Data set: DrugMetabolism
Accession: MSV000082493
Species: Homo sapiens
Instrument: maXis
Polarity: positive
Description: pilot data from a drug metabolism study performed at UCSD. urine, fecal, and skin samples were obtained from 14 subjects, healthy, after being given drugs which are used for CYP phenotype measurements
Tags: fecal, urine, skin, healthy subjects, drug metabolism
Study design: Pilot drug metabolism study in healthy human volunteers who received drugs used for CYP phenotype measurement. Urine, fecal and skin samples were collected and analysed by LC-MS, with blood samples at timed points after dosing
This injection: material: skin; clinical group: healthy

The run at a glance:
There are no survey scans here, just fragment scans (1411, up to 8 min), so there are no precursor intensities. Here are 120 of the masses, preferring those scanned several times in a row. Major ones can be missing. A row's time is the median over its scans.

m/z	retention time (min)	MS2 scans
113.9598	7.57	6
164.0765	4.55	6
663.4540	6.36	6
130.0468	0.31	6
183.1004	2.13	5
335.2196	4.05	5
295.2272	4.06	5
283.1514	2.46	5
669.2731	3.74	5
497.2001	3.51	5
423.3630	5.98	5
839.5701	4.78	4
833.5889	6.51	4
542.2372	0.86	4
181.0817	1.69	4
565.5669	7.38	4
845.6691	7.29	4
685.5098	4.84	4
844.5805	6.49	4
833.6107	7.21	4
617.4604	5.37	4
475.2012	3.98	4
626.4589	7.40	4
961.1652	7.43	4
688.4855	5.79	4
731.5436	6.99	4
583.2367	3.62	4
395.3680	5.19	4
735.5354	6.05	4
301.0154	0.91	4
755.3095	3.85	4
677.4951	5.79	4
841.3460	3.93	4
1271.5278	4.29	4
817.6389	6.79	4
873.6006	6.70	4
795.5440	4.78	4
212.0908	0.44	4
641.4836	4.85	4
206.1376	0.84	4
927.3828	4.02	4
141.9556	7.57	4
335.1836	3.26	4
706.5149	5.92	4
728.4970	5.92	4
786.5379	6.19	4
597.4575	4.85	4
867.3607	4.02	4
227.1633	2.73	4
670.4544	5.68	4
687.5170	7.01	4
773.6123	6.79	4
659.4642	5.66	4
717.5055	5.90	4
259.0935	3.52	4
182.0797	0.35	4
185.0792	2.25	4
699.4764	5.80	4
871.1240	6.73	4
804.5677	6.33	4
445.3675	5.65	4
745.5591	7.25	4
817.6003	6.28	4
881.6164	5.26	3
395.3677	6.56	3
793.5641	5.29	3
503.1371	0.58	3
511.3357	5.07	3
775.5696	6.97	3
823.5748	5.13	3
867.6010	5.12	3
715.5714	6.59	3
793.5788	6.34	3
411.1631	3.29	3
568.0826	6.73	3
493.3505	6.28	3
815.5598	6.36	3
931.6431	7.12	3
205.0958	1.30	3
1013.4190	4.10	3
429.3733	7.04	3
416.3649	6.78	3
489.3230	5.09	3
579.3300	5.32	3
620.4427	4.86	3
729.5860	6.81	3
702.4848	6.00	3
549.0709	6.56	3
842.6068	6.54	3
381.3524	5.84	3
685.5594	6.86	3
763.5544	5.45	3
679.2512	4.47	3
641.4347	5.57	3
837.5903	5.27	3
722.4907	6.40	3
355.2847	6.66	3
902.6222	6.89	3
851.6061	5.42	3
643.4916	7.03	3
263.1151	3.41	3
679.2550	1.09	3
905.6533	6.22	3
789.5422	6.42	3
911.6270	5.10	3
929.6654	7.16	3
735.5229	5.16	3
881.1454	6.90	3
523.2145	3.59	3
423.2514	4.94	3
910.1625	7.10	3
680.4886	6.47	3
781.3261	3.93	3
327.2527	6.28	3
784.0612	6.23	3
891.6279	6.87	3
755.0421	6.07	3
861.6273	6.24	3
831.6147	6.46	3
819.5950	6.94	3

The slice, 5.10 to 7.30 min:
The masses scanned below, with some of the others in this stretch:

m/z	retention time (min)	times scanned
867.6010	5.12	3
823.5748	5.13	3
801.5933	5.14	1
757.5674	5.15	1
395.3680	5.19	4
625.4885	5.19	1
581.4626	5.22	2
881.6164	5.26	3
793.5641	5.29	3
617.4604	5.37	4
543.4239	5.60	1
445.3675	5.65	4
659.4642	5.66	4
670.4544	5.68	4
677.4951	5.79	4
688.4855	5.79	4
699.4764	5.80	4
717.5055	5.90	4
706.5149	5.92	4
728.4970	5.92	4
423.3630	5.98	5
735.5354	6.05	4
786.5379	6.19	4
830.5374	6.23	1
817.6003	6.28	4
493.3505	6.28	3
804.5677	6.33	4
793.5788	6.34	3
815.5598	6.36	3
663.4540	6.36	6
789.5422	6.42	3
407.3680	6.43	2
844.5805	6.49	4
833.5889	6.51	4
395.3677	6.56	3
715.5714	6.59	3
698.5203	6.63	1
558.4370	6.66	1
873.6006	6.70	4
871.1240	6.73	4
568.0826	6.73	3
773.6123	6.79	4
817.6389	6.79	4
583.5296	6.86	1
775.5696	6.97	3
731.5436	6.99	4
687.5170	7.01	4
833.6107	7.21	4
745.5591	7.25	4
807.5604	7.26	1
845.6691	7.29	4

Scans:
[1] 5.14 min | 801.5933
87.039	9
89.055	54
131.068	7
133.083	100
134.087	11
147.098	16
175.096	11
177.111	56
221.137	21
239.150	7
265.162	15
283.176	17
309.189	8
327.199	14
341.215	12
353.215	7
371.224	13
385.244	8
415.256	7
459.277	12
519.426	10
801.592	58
Tentative composition C41H85O14+.

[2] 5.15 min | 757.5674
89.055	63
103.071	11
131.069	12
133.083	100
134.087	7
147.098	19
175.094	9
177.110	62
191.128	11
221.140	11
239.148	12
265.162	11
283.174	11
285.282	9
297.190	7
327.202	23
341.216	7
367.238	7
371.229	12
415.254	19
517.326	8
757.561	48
C39H81O13+; most likely C39H80O13 as [M+H]+. No structure assigned.

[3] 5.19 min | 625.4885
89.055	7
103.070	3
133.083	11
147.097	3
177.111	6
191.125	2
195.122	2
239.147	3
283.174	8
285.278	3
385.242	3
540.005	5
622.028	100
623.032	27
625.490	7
Tentative composition C33H69O10+. Some main peaks are unassigned, so the spectrum may be mixed.

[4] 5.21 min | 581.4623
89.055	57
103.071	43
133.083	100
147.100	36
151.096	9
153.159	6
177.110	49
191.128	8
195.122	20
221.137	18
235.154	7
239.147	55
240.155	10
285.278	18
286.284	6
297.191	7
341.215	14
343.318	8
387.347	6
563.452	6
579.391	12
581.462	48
Tentative composition C31H65O9+.

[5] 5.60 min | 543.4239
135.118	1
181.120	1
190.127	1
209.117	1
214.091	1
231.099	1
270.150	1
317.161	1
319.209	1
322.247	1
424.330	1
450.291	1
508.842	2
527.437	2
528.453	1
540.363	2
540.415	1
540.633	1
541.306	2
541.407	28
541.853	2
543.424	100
Tentative formulas, best first: C31H59O7+ 0.23. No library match.

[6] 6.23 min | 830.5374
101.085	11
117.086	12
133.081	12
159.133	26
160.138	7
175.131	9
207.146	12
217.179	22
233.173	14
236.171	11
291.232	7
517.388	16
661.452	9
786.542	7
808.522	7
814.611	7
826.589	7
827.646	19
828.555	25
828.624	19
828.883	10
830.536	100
Tentative composition C45H78NNaO9P+. Another ion of the same compound would help confirm this.

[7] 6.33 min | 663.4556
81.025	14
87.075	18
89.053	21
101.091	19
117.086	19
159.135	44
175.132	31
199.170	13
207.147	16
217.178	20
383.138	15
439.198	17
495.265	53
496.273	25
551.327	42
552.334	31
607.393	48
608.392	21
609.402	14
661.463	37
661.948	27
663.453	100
Tentatively Tris(2,4-di-tert-butylphenyl)phosphate, CC(C)(C)c1ccc(OP(=O)(Oc2ccc(C(C)(C)C)cc2C(C)(C)C)Oc2ccc(C(C)(C)C)cc2C(C)(C)C)c(C(C)(C)C)c1 or a related isomer (C42H63O4P, [M+H]+).

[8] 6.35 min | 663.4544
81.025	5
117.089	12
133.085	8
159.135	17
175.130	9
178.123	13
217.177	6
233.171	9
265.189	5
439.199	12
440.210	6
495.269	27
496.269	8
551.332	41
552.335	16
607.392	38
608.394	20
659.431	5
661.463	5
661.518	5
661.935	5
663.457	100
Ion formula C42H64O4P+; adduct and structure open.

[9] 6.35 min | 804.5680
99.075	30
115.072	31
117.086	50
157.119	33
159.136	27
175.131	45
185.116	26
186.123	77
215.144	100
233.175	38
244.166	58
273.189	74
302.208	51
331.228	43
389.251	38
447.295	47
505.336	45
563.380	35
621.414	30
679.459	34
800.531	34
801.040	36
Tentative composition C45H79N3O7P+. Another ion of the same compound would help confirm this.
Peak assignments:
- 505.336 C25H50N2O6P+
- 447.295 C22H44N2O5P+
- 215.144 C15H19O+
- 186.123 C8H16N3O2+
- 185.116 C10H17O3+

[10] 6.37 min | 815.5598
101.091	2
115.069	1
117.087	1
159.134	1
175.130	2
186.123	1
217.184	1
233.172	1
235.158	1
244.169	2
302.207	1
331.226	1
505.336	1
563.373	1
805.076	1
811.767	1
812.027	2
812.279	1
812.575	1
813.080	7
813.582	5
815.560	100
Tentative composition C46H81NaO8P+. Another ion of the same compound would help confirm this.

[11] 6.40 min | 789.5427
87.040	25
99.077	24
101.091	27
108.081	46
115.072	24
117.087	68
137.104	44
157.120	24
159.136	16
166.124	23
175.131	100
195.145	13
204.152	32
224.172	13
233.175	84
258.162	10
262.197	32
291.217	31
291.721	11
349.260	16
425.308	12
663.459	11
Tentative composition C46H78O8P+. Another ion of the same compound would help confirm this.

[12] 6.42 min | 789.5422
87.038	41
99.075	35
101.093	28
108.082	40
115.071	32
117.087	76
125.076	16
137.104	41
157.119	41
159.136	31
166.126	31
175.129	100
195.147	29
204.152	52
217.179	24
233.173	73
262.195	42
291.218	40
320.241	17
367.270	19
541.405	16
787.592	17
Tentative composition C46H78O8P+. Another ion of the same compound would help confirm this. Some main peaks are unassigned, so the spectrum may be mixed.

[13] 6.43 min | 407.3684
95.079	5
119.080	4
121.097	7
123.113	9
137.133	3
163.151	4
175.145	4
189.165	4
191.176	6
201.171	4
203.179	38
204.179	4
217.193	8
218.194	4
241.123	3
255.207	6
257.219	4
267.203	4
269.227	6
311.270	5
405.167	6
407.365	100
Ion formula C30H47+; adduct and structure open. A better scan would help confirm this.

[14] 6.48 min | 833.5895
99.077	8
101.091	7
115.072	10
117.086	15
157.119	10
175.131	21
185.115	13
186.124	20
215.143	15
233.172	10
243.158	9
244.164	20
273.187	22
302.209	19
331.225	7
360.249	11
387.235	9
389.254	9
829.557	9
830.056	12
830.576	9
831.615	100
Tentative composition C48H83NO8P+. The selected precursor is its M+1 isotope peak.

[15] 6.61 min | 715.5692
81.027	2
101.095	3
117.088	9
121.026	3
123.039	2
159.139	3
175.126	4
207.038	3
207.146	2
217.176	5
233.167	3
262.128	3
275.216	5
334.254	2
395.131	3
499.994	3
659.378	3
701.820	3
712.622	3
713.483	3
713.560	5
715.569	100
Tentative composition C44H76NO6+. The selected precursor is its M+1 isotope peak.

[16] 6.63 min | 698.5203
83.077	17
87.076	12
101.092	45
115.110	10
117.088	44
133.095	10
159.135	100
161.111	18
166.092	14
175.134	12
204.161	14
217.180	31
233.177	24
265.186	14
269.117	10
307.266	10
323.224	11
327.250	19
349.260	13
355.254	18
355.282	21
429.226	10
By mass alone: 133.095 C5H13N2O2+. Formula: undetermined. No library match.

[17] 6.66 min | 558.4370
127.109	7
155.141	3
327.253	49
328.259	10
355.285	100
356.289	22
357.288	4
C31H60NO7+; most likely C31H56O7 as [M+NH4]+. No structure assigned. Likely class: Glycerolipids.
Peak assignments:
- 355.285 C21H39O4+
- 327.253 C19H35O4+

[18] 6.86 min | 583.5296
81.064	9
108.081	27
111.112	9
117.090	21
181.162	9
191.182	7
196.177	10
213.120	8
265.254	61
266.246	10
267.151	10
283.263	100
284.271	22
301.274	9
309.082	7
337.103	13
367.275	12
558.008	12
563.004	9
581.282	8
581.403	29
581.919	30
Tentative composition C36H71O5+.
Peak assignments:
- 301.274 C18H37O3+
- 283.263 C18H35O2+
- 265.254 C18H33O+
- 117.090 C6H13O2+

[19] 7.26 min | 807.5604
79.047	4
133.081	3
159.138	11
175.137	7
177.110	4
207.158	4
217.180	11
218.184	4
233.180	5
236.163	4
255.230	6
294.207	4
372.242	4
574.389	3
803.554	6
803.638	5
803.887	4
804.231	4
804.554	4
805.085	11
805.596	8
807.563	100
Tentative composition C45H80N2O8P+. A better scan would help confirm this.

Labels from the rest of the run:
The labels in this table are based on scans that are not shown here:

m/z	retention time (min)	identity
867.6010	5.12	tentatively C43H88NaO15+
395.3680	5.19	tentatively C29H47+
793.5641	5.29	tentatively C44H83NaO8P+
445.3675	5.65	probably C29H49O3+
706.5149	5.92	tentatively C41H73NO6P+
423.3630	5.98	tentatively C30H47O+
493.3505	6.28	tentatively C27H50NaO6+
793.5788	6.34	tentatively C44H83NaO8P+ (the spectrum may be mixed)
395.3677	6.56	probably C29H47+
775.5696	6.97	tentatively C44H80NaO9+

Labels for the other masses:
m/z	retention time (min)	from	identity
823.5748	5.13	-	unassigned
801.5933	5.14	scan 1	tentatively C41H85O14+
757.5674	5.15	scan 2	probably C39H80O13 [M+H]+
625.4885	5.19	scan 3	tentatively C33H69O10+ (the spectrum may be mixed)
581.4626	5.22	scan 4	tentatively C31H65O9+
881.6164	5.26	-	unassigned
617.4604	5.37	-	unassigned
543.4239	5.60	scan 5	unassigned
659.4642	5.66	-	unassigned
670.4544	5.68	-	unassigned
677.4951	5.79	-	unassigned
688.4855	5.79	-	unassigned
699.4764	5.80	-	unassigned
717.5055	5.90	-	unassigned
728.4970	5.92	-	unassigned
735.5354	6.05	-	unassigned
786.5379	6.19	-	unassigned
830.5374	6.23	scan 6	tentatively C45H78NNaO9P+
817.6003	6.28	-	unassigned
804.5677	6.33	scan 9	tentatively C45H79N3O7P+
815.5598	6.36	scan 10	tentatively C46H81NaO8P+
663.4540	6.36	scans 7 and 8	tentatively Tris(2,4-di-tert-butylphenyl)phosphate or an isomer, C42H63O4P [M+H]+, usually a lab contaminant
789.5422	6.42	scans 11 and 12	tentatively C46H78O8P+
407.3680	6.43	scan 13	probably C30H47+
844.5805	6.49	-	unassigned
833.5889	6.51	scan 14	perhaps an isotope peak of C48H83NO8P+
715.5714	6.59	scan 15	perhaps an isotope peak of C44H76NO6+
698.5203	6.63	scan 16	unassigned
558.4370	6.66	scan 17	probably C31H56O7 [M+NH4]+
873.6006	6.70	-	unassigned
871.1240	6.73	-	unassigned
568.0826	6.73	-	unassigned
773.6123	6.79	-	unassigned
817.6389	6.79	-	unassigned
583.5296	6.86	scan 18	tentatively C36H71O5+
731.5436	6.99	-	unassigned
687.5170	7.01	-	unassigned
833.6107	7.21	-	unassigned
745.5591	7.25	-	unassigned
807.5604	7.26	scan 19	tentatively C45H80N2O8P+
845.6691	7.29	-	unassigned